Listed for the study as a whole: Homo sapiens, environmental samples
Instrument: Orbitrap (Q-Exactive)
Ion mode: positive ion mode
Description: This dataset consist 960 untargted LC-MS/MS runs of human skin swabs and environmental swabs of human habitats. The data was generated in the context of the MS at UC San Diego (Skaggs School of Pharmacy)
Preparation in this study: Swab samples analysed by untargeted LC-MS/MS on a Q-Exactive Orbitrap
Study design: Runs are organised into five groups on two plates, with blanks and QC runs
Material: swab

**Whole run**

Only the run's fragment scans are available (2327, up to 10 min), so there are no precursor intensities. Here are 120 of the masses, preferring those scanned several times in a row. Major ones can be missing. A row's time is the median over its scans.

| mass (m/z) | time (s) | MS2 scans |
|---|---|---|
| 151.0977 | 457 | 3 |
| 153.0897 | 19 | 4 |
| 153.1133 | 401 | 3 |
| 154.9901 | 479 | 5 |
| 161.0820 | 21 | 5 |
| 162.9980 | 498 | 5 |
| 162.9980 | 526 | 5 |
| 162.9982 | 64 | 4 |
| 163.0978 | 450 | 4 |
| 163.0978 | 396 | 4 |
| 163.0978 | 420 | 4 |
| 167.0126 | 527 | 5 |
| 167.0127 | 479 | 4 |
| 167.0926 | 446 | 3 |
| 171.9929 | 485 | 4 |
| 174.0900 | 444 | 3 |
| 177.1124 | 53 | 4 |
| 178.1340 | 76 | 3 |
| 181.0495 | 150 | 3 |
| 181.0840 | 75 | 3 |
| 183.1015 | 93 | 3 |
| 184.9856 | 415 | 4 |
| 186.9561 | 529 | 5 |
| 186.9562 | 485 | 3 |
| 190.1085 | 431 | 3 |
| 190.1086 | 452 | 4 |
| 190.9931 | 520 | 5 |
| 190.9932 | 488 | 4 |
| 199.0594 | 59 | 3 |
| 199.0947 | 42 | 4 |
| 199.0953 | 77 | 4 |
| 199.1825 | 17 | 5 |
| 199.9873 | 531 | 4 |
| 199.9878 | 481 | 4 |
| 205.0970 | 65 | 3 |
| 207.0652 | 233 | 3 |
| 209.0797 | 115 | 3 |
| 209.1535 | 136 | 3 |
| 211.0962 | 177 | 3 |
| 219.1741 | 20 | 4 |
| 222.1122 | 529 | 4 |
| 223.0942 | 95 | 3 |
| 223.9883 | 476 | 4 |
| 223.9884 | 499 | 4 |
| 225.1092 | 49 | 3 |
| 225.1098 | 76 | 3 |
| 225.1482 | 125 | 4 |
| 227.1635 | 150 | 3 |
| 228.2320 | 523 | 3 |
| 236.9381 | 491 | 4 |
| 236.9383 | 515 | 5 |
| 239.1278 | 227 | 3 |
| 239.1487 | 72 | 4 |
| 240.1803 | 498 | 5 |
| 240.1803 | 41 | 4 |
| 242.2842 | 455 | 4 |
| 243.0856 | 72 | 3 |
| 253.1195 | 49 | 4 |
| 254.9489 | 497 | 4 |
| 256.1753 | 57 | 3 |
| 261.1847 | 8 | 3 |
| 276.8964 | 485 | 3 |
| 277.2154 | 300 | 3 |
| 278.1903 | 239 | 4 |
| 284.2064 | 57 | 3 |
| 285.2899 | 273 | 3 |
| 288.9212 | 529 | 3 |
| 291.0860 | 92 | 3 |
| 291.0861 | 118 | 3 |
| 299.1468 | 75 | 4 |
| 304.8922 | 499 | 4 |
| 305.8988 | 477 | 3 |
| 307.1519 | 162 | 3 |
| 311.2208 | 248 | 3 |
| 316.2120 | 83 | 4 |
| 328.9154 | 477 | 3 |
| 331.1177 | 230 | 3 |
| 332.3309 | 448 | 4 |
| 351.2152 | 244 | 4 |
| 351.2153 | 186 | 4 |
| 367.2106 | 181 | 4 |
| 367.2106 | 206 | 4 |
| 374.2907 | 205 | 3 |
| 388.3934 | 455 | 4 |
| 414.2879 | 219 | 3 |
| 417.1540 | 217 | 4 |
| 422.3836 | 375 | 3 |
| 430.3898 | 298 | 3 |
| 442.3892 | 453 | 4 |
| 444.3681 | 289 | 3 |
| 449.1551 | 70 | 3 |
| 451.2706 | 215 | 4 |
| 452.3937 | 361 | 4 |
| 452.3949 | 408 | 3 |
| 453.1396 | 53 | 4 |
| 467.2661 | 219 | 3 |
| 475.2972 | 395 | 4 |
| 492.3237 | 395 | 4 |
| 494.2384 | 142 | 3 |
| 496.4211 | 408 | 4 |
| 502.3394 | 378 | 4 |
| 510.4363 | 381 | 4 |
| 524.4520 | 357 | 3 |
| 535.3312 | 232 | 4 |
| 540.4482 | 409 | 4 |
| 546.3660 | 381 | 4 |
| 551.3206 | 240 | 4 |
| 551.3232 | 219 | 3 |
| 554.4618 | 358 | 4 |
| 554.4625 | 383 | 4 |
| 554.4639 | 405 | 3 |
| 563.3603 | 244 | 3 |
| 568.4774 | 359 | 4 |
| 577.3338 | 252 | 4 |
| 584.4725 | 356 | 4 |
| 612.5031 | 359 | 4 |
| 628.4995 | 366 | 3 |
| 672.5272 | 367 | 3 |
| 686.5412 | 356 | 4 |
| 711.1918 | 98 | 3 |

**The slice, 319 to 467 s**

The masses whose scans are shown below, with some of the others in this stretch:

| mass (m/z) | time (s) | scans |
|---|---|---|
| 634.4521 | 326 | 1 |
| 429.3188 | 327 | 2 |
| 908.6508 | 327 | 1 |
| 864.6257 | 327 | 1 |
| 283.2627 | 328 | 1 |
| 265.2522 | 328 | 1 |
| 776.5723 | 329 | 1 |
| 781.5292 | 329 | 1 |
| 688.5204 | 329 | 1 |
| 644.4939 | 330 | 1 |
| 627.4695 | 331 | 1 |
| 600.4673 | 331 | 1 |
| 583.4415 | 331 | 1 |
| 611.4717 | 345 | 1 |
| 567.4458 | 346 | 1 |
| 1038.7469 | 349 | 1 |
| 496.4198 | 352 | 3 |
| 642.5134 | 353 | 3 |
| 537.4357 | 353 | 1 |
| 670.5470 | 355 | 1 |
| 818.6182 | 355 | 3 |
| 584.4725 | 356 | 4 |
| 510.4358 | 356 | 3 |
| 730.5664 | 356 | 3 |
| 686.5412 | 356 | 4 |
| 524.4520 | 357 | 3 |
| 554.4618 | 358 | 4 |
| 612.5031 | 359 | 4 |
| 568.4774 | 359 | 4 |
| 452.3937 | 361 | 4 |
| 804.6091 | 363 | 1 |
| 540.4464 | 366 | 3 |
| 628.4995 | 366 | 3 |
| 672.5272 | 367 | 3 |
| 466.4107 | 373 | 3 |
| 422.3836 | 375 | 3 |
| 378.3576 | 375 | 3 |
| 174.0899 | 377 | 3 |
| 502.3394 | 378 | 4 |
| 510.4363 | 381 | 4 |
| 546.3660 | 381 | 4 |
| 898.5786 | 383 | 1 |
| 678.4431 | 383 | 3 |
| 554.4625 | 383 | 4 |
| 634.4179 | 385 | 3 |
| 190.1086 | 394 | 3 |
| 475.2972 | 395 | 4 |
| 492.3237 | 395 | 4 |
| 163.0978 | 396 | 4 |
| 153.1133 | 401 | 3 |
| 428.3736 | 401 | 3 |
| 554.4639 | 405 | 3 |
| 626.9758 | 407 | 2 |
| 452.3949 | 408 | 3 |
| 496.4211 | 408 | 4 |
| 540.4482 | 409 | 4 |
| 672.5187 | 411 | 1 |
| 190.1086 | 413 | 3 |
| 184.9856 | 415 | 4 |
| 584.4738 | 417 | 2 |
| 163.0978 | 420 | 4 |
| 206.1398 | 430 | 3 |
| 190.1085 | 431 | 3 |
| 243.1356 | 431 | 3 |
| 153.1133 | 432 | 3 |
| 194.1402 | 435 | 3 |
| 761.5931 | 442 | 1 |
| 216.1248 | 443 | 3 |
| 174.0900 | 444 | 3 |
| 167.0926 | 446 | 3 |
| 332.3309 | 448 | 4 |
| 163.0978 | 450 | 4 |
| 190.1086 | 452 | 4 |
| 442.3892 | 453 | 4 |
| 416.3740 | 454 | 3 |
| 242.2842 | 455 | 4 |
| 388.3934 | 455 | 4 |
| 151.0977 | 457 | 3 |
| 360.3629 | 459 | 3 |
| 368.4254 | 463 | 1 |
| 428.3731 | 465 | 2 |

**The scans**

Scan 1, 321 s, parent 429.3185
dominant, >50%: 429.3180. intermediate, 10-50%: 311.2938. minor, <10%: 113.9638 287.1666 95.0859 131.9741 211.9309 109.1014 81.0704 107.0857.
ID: Tentatively Laureth-5, CCCCCCCCCCCCOCCOCCOCCOCCOCCO or a related isomer (C22H46O6, [M+Na]+). Likely class: Organooxygen compounds. This ion alone may not settle the call.
Peak assignments: m/z 429.3180 precursor; m/z 311.2938 C20H39O2+; m/z 109.1014 C8H13+; m/z 107.0857 C8H11+; m/z 95.0859 C7H11+; m/z 81.0704 C6H9+

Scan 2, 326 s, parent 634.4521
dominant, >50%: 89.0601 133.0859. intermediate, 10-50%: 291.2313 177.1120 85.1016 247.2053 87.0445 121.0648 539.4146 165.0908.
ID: Putatively Nonoxynol-9 (C33H60O10, [M+NH4]+): C(COCCOCCOCCOCCOCCOCCOCCO)OCCOc1ccc(CCCCCCCCC)cc1. Compound class: Phenol ethers.
Peak assignments: m/z 291.2313 C19H31O2+ (piece *CCOCCOc1ccc(CCCCCCCCC)cc1); m/z 247.2053 C17H27O+ (piece *CCOc1ccc(CCCCCCCCC)cc1); m/z 177.1120 C8H17O4+ (piece *CCOCCOCCOCCO); m/z 165.0908 C10H13O2+; m/z 133.0859 C6H13O3+ (piece *CCOCCOCCO); m/z 121.0648 C8H9O+; m/z 89.0601 C4H9O2+ (piece *CCOCCO); m/z 87.0445 C4H7O2+; m/z 85.1016 C6H13+ (piece *CCCCCC)

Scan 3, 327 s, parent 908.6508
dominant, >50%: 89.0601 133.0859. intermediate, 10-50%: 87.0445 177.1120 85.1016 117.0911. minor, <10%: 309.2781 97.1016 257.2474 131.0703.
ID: Ion C44H94NO17+, likely [M+NH4]+ of C44H90O17; structure open. Likely class: Organooxygen compounds.
Peak assignments: m/z 309.2781 C20H37O2+; m/z 257.2474 C16H33O2+; m/z 177.1120 C8H17O4+; m/z 133.0859 C6H13O3+; m/z 131.0703 C6H11O3+; m/z 117.0911 C6H13O2+; m/z 97.1016 C7H13+; m/z 89.0601 C4H9O2+; m/z 87.0445 C4H7O2+; m/z 85.1016 C6H13+

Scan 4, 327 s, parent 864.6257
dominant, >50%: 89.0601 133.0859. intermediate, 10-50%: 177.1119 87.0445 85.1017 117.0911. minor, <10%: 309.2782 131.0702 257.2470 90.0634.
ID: Ion C42H90NO16+, likely [M+NH4]+ of C42H86O16; structure open. Likely class: Organooxygen compounds.
Peak assignments: m/z 309.2782 C20H37O2+; m/z 257.2470 C16H33O2+; m/z 177.1119 C8H17O4+; m/z 133.0859 C6H13O3+; m/z 131.0702 C6H11O3+; m/z 117.0911 C6H13O2+; m/z 89.0601 C4H9O2+; m/z 87.0445 C4H7O2+; m/z 85.1017 C6H13+

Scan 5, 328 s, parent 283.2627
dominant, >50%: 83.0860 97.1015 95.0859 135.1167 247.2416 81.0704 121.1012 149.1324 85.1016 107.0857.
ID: Composition C18H35O2+; not identified further. May be an in-source fragment.
Peak assignments: m/z 247.2416 C18H31+ (loss of 2 H2O); m/z 149.1324 C11H17+; m/z 135.1167 C10H15+; m/z 121.1012 C9H13+; m/z 107.0857 C8H11+; m/z 97.1015 C7H13+ (loss of C11H22O2); m/z 95.0859 C7H11+ (loss of C11H24O2); m/z 85.1016 C6H13+ (loss of C12H22O2); m/z 83.0860 C6H11+; m/z 81.0704 C6H9+

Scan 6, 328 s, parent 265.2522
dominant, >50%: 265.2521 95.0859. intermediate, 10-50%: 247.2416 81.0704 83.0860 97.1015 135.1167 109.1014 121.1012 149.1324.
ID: Composition C18H33O+; not identified further.
Peak assignments: m/z 265.2521 precursor; m/z 247.2416 C18H31+ (loss of H2O); m/z 149.1324 C11H17+ (loss of C7H16O); m/z 135.1167 C10H15+ (loss of C8H18O); m/z 121.1012 C9H13+ (loss of C9H20O); m/z 109.1014 C8H13+ (loss of C10H20O); m/z 97.1015 C7H13+ (loss of C11H20O); m/z 95.0859 C7H11+ (loss of C11H22O); m/z 83.0860 C6H11+ (loss of C12H22O); m/z 81.0704 C6H9+ (loss of C12H24O)

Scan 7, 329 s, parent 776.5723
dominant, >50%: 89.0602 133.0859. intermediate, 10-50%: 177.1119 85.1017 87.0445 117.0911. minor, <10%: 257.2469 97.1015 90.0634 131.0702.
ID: Ion C38H82NO14+, likely [M+NH4]+ of C38H78O14; structure open. Likely class: Organooxygen compounds.
Peak assignments: m/z 257.2469 C16H33O2+; m/z 177.1119 C8H17O4+; m/z 133.0859 C6H13O3+; m/z 117.0911 C6H13O2+; m/z 97.1015 C7H13+; m/z 89.0602 C4H9O2+; m/z 87.0445 C4H7O2+; m/z 85.1017 C6H13+

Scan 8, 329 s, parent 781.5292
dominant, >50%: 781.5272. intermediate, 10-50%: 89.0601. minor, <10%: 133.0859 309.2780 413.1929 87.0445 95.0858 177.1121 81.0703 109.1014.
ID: Appears at about the same time as scan 7, and together they fit one molecule, C38H78O14, as [M+NH4]+ there and [M+Na]+ here. The ion is then C38H78NaO14+.
Peak assignments: m/z 781.5272 precursor; m/z 177.1121 C8H17O4+; m/z 133.0859 C6H13O3+; m/z 109.1014 C8H13+; m/z 95.0858 C7H11+; m/z 89.0601 C4H9O2+; m/z 87.0445 C4H7O2+; m/z 81.0703 C6H9+

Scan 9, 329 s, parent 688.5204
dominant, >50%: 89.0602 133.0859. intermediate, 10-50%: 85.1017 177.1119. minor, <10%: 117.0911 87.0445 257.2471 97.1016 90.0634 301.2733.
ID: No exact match. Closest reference: Polidocanol, CCCCCCCCCCCCOCCOCCOCCOCCOCCOCCOCCOCCOCCO ([M+NH4]+ 600.4681), shifted by +88.0524 (+C4H8O2). (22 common, 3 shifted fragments) Formula C34H70O12, [M+NH4]+. The link is tentative.
Peak assignments: m/z 301.2733 C18H37O3+; m/z 257.2471 C16H33O2+; m/z 177.1119 C8H17O4+; m/z 133.0859 C6H13O3+; m/z 117.0911 C6H13O2+; m/z 97.1016 C7H13+; m/z 89.0602 C4H9O2+; m/z 87.0445 C4H7O2+; m/z 85.1017 C6H13+

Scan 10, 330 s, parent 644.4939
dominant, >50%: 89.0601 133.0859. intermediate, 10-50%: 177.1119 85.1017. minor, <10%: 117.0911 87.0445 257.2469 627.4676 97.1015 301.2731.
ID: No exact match. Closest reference: Polidocanol, CCCCCCCCCCCCOCCOCCOCCOCCOCCOCCOCCOCCOCCO ([M+NH4]+ 600.4681), shifted by +44.0262 (+C2H4O). (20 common, 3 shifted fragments) Likely C32H66O11, observed as [M+NH4]+. Treat the relationship as a lead only.
Peak assignments: m/z 627.4676 C32H67O11+ (loss of NH3); m/z 301.2731 C18H37O3+; m/z 257.2469 C16H33O2+; m/z 177.1119 C8H17O4+; m/z 133.0859 C6H13O3+; m/z 117.0911 C6H13O2+; m/z 97.1015 C7H13+; m/z 89.0601 C4H9O2+; m/z 87.0445 C4H7O2+; m/z 85.1017 C6H13+

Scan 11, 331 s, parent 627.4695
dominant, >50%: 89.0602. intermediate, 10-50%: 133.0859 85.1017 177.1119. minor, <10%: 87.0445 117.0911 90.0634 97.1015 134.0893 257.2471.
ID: Appears at about the same time as scan 10, and together they fit one molecule, C32H66O11, as [M+NH4]+ there and [M+H]+ here. Tentatively CCCCCCCCCCCCOCCOCCOCCOCCOCCOCCOCCOCCOCCOCCO or a related isomer (C32H66O11, [M+H]+). Likely class: Organooxygen compounds.
Peak assignments: m/z 177.1119 C8H17O4+; m/z 133.0859 C6H13O3+; m/z 117.0911 C6H13O2+; m/z 97.1015 C7H13+; m/z 89.0602 C4H9O2+; m/z 87.0445 C4H7O2+; m/z 85.1017 C6H13+

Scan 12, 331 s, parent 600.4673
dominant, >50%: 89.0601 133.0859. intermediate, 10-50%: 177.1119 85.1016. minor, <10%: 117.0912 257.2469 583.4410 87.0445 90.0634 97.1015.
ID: Ion C30H66NO10+, likely [M+NH4]+ of C30H62O10; structure open. Likely class: Organooxygen compounds.
Peak assignments: m/z 583.4410 C30H63O10+ (loss of NH3); m/z 257.2469 C16H33O2+; m/z 177.1119 C8H17O4+; m/z 133.0859 C6H13O3+; m/z 117.0912 C6H13O2+; m/z 97.1015 C7H13+; m/z 89.0601 C4H9O2+; m/z 87.0445 C4H7O2+; m/z 85.1016 C6H13+
Candidates for C30H62O10 [M+NH4]+, with the chance of each: CCCCCCCCCCOCC(C)OCC(C)OCCOCCOCCOCCOCCOCCOCCO (0.51); Polidocanol, CCCCCCCCCCCCOCCOCCOCCOCCOCCOCCOCCOCCOCCO (0.03); other (0.46)

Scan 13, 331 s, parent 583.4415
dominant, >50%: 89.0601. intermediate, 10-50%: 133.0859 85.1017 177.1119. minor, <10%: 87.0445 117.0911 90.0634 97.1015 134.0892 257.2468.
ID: Comes out with scan 12, and together they fit one molecule, C30H62O10, as [M+NH4]+ there and [M+H]+ here. [M+H]+ of C30H62O10; probably Polidocanol, CCCCCCCCCCCCOCCOCCOCCOCCOCCOCCOCCOCCOCCO or a near isomer. Likely class: Organooxygen compounds.
Peak assignments: m/z 177.1119 C8H17O4+; m/z 133.0859 C6H13O3+; m/z 117.0911 C6H13O2+; m/z 89.0601 C4H9O2+; m/z 87.0445 C4H7O2+; m/z 85.1017 C6H13+

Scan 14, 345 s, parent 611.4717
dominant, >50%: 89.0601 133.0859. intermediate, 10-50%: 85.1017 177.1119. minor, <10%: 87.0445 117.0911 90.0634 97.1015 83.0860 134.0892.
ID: Composition C32H67O10+; not identified further. Likely class: Organooxygen compounds.
Peak assignments: m/z 177.1119 C8H17O4+; m/z 133.0859 C6H13O3+; m/z 117.0911 C6H13O2+; m/z 89.0601 C4H9O2+; m/z 87.0445 C4H7O2+; m/z 85.1017 C6H13+

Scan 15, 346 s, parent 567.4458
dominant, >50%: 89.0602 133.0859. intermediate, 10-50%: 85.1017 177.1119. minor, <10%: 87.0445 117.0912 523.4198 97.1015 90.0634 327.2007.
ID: Ion C30H63O9+, likely [M+H]+ of C30H62O9; structure open. Likely class: Organooxygen compounds.
Peak assignments: m/z 523.4198 C28H59O8+ (loss of C2H4O); m/z 327.2007 C14H31O8+; m/z 177.1119 C8H17O4+; m/z 133.0859 C6H13O3+; m/z 117.0912 C6H13O2+; m/z 97.1015 C7H13+; m/z 89.0602 C4H9O2+; m/z 87.0445 C4H7O2+; m/z 85.1017 C6H13+
Candidates for C30H62O9 [M+H]+, with the chance of each: CCCCCCCCCCCCCCOCCOCCOCCOCCOCCOCCOCCOCCO (0.49); other (0.51)

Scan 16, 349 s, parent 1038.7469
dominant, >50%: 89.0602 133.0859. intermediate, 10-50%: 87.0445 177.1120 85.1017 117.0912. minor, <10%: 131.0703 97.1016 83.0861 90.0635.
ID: Tentative composition C51H108NO19+.
Peak assignments: m/z 177.1120 C8H17O4+; m/z 133.0859 C6H13O3+; m/z 131.0703 C6H11O3+; m/z 117.0912 C6H13O2+; m/z 97.1016 C7H13+; m/z 89.0602 C4H9O2+; m/z 87.0445 C4H7O2+; m/z 85.1017 C6H13+; m/z 83.0861 C6H11+
Candidates for C51H104O19 [M+NH4]+, with the chance of each: CCCCCCCCCCCCCCCOCCOCCOCCOCCOCCOCCOCCOCCOCCOCCOCCOCCOCCOCCOCCOCCOCCOCCO (0.19); CCCCCCCCCCCCCOCC(C)OCC(C)OCCOCCOCCOCCOCCOCCOCCOCCOCCOCCOCCOCCOCCOCCOCCOCCO (in silico) (0.03); CCCCCCCCCCCCCOCCOCCOCCOCCOCCOCCOCCOCCOCCOCCOCCOCCOCCOCCOCCOCCOCCOCCOCC (in silico) (0.03); other (0.75)

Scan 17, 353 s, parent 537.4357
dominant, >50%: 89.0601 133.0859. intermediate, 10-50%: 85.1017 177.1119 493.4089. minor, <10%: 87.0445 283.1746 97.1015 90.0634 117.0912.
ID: Ion C29H61O8+, likely [M+H]+ of C29H60O8; structure open. Likely class: Organooxygen compounds.
Peak assignments: m/z 493.4089 C27H57O7+ (loss of C2H4O); m/z 283.1746 C12H27O7+; m/z 117.0912 C6H13O2+; m/z 97.1015 C7H13+; m/z 87.0445 C4H7O2+; m/z 85.1017 C6H13+
Candidates for C29H60O8 [M+H]+, with the chance of each: CCCCCCCCCCCCCCCOCCOCCOCCOCCOCCOCCOCCO (0.37); CC(C)CCCC(C)CCCC(C)CCOCCOCCOCCOCCOCCOCCOCCO (0.03); other (0.60)

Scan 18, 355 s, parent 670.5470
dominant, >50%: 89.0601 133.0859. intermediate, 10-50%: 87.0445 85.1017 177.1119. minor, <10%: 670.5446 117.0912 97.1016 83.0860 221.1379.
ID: Ion C35H76NO10+, likely [M+NH4]+ of C35H72O10; structure open. Likely class: Organooxygen compounds.
Peak assignments: m/z 670.5446 precursor; m/z 117.0912 C6H13O2+; m/z 97.1016 C7H13+; m/z 87.0445 C4H7O2+; m/z 85.1017 C6H13+; m/z 83.0860 C6H11+
Candidates for C35H72O10 [M+NH4]+, with the chance of each: CCCCCCCCCCCCCCCCCOCCOCCOCCOCCOCCOCCOCCOCCOCCO (0.43); CCCCCCCCCCCCCCCOCCOCCOCCOCCOCCOCCOCCOCCOCCOCC (0.05); other (0.52)

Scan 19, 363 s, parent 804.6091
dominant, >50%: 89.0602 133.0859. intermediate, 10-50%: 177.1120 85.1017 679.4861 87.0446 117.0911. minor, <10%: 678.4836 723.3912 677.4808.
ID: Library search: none. No formula scored well. Low-mass fragments fit 133.0859 C6H13O3+, 117.0911 C6H13O2+, 89.0602 C4H9O2+, 87.0446 C4H7O2+, 85.1017 C6H13+. Often a marker: 133.0859 (polyethylene glycol unit), 89.0602 (polyethylene glycol unit); isomers are possible.

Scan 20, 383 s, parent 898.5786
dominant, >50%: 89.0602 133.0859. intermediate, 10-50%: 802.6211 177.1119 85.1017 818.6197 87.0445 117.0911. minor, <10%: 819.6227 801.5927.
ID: Tentative composition C48H85NO12P+. This ion alone may not settle the call.
Peak assignments: m/z 802.6211 C48H84NO8+ (loss of HO4P); m/z 117.0911 C6H13O2+; m/z 87.0445 C4H7O2+; m/z 85.1017 C6H13+

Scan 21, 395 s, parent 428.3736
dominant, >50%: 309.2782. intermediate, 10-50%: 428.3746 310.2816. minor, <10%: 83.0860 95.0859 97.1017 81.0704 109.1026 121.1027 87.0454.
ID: Tentatively CCCCCCCCC=CCCCCCCCC(=O)OCC[N+](C)(CCO)CCO or a related isomer (C25H50NO4, [M]+).
Peak assignments: m/z 428.3746 precursor; m/z 309.2782 C20H37O2+ (loss of C5H13NO2); m/z 97.1017 C7H13+; m/z 95.0859 C7H11+; m/z 83.0860 C6H11+; m/z 81.0704 C6H9+

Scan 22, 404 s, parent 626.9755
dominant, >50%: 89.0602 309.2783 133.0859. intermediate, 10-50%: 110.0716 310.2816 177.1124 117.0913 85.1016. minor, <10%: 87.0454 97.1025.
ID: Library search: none. No formula scored well. Low-mass fragments fit 133.0859 C6H13O3+, 117.0913 C6H13O2+, 89.0602 C4H9O2+, 85.1016 C6H13+. Often a marker: 133.0859 (polyethylene glycol unit), 89.0602 (polyethylene glycol unit); isomers are possible.

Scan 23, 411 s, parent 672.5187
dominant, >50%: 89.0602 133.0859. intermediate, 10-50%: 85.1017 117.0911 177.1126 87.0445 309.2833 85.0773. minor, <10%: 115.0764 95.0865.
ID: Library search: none. No formula scored well. Low-mass fragments fit 133.0859 C6H13O3+, 117.0911 C6H13O2+, 89.0602 C4H9O2+, 87.0445 C4H7O2+, 85.1017 C6H13+. Often a marker: 133.0859 (polyethylene glycol unit), 89.0602 (polyethylene glycol unit); isomers are possible.

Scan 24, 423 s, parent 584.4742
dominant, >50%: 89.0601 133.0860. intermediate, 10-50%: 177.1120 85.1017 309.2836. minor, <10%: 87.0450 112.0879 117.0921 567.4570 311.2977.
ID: Tentatively CCCCCCCCCCCCCCOCCOCCOCCOCCOCCOCCOCCOCCO or a related isomer (C30H62O9, [M+NH4]+). Likely class: Organooxygen compounds.
Peak assignments: m/z 177.1120 C8H17O4+; m/z 133.0860 C6H13O3+; m/z 89.0601 C4H9O2+; m/z 87.0450 C4H7O2+; m/z 85.1017 C6H13+

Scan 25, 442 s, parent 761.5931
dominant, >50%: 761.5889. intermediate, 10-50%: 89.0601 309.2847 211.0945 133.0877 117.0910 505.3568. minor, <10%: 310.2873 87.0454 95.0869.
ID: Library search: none. No formula scored well. Low-mass fragments fit 117.0910 C6H13O2+, 89.0601 C4H9O2+. Often a marker: 89.0601 (polyethylene glycol unit); isomers are possible.

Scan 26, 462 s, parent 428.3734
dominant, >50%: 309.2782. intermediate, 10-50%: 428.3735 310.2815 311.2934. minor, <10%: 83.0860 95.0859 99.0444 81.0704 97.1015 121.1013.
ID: Composition C25H50NO4+; not identified further.
Peak assignments: m/z 428.3735 precursor; m/z 311.2934 C20H39O2+ (loss of C5H11NO2); m/z 309.2782 C20H37O2+ (loss of C5H13NO2); m/z 99.0444 C5H7O2+; m/z 95.0859 C7H11+; m/z 83.0860 C6H11+; m/z 81.0704 C6H9+

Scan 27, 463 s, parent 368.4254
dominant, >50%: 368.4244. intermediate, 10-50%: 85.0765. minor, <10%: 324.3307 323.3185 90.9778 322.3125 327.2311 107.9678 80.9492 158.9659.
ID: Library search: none. No formula scored well. Low-mass fragments fit 85.0765 C4H9N2+.

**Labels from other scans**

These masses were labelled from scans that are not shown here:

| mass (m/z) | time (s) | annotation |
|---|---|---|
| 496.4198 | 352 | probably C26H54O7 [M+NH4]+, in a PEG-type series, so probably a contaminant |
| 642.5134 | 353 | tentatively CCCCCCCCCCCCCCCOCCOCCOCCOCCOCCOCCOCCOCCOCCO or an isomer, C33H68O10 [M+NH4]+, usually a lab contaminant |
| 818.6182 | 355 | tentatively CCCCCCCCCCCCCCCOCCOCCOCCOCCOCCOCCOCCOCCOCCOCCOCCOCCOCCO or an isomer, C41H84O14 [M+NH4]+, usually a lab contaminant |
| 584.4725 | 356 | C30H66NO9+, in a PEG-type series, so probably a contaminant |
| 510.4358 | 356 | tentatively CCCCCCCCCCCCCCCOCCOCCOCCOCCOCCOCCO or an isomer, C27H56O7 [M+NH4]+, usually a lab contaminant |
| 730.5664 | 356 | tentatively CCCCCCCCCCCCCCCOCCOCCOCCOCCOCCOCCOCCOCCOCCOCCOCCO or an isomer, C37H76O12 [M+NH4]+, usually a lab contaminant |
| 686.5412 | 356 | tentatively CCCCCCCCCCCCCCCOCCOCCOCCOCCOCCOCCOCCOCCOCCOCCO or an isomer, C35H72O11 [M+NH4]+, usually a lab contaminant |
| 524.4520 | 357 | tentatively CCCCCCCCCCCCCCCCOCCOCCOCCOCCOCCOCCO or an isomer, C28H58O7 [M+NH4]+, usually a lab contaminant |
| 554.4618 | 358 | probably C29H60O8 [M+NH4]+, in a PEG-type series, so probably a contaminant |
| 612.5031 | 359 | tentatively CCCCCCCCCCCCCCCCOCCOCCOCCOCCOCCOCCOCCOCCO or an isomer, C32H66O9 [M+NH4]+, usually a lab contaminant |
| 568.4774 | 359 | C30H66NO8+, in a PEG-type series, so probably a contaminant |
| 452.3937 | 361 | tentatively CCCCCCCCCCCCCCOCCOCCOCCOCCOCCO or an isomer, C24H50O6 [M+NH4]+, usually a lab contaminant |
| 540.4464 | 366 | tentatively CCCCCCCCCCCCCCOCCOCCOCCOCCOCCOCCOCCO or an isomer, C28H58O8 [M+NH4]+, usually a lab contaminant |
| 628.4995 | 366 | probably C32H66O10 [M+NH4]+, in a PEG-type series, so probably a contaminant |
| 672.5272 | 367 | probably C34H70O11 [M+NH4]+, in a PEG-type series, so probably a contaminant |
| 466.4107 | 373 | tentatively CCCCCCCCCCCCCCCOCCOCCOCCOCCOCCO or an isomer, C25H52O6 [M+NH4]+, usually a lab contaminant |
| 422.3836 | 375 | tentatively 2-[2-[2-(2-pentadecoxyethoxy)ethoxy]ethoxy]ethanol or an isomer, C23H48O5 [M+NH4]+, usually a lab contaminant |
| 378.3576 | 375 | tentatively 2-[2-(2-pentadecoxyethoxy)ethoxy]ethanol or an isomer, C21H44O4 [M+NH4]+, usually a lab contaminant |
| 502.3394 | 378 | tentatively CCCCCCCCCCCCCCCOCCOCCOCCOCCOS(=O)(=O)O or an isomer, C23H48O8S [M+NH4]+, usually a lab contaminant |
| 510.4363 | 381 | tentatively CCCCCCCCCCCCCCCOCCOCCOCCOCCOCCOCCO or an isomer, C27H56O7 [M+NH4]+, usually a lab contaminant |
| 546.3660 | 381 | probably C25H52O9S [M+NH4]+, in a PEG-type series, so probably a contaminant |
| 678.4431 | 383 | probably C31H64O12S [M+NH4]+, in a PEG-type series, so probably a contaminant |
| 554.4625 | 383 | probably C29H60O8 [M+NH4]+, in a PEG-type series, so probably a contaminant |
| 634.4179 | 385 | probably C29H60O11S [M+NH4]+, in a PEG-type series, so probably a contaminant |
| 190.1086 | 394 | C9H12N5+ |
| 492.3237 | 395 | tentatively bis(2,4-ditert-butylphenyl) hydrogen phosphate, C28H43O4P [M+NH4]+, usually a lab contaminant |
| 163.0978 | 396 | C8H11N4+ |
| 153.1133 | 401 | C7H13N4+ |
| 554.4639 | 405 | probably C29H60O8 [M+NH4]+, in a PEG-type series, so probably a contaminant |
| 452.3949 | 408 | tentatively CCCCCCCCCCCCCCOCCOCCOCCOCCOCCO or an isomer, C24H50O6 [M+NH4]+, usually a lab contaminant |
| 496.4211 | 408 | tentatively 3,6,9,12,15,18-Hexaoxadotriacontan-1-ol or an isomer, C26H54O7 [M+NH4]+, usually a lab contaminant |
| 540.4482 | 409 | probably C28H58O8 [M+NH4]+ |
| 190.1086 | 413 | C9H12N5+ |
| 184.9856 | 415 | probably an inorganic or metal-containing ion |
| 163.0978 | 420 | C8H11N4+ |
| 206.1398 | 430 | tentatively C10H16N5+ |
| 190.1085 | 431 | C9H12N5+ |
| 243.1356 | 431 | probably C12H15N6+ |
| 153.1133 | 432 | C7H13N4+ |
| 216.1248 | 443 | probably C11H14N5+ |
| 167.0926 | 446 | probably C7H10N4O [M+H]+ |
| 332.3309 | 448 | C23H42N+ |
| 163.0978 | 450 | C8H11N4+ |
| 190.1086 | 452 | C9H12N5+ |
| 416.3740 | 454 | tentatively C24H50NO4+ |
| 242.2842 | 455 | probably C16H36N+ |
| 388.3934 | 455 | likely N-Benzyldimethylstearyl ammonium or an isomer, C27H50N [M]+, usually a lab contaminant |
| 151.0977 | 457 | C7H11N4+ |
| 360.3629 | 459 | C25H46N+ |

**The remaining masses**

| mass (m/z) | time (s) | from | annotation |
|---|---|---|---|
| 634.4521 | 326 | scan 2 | putatively Nonoxynol-9, C33H60O10 [M+NH4]+, usually a lab contaminant |
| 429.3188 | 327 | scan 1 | tentatively Laureth-5 or an isomer, C22H46O6 [M+Na]+, usually a lab contaminant |
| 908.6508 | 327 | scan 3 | probably C44H90O17 [M+NH4]+, in a PEG-type series, so probably a contaminant |
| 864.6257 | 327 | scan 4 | probably C42H86O16 [M+NH4]+, in a PEG-type series, so probably a contaminant |
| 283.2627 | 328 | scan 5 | C18H35O2+ |
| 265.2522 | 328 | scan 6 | C18H33O+ |
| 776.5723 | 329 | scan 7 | probably C38H78O14 [M+NH4]+, in a PEG-type series, so probably a contaminant |
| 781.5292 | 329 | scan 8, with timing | probably [M+Na]+ of the molecule that gives 776.5723 (C38H78O14), in a PEG-type series, so probably a contaminant |
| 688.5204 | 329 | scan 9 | probably C34H70O12 [M+NH4]+, in a PEG-type series, so probably a contaminant |
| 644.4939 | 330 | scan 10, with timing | probably [M+NH4]+ of the molecule that gives 627.4695 (tentatively CCCCCCCCCCCCOCCOCCOCCOCCOCCOCCOCCOCCOCCOCCO or an isomer), usually a lab contaminant |
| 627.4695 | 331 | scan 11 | tentatively CCCCCCCCCCCCOCCOCCOCCOCCOCCOCCOCCOCCOCCOCCO or an isomer, C32H66O11 [M+H]+, usually a lab contaminant |
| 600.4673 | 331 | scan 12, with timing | probably [M+NH4]+ of the molecule that gives 583.4415 (likely Polidocanol or an isomer), usually a lab contaminant |
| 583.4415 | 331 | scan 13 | likely Polidocanol or an isomer, C30H62O10 [M+H]+, usually a lab contaminant |
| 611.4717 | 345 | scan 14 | C32H67O10+, in a PEG-type series, so probably a contaminant |
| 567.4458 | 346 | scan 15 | probably C30H62O9 [M+H]+, in a PEG-type series, so probably a contaminant |
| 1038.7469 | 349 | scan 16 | tentatively C51H108NO19+, in a PEG-type series, so probably a contaminant |
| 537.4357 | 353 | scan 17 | probably C29H60O8 [M+H]+, in a PEG-type series, so probably a contaminant |
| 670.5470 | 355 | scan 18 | probably C35H72O10 [M+NH4]+ |
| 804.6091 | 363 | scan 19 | unknown |
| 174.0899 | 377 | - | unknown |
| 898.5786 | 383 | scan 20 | tentatively C48H85NO12P+ |
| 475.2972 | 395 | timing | probably [M+H]+ of the molecule that gives 492.3237 (C28H43O4P), usually a lab contaminant |
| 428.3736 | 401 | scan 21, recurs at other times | tentatively CCCCCCCCC=CCCCCCCCC(=O)OCC[N+](C)(CCO)CCO or an isomer, C25H50NO4 [M]+, usually a lab contaminant (perhaps background, or a peak's tail) |
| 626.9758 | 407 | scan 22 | unknown |
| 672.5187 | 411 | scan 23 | unknown |
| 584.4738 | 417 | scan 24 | tentatively CCCCCCCCCCCCCCOCCOCCOCCOCCOCCOCCOCCOCCO or an isomer, C30H62O9 [M+NH4]+, usually a lab contaminant |
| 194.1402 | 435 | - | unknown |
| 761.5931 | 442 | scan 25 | unknown |
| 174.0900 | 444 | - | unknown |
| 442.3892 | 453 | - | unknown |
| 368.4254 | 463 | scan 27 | unknown |
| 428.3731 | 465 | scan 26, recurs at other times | C25H50NO4+ (perhaps background, or a peak's tail) |

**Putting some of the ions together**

- At 329 s, 2 masses probably come from one molecule, C38H78O14, in a PEG-type series, so probably a contaminant: 776.5723 [M+NH4]+ and 781.5292 [M+Na]+.
- At 331 s, 2 masses probably come from one molecule, tentatively CCCCCCCCCCCCOCCOCCOCCOCCOCCOCCOCCOCCOCCOCCO or an isomer (C32H66O11), usually a lab contaminant: 627.4695 [M+H]+ and 644.4939 [M+NH4]+.
- At 331 s, 2 masses probably come from one molecule, likely Polidocanol or an isomer (C30H62O10), usually a lab contaminant: 583.4415 [M+H]+ and 600.4673 [M+NH4]+.
- At 395 s, 2 masses probably come from one molecule, tentatively bis(2,4-ditert-butylphenyl) hydrogen phosphate (C28H43O4P), usually a lab contaminant: 492.3237 [M+NH4]+ and 475.2972 [M+H]+.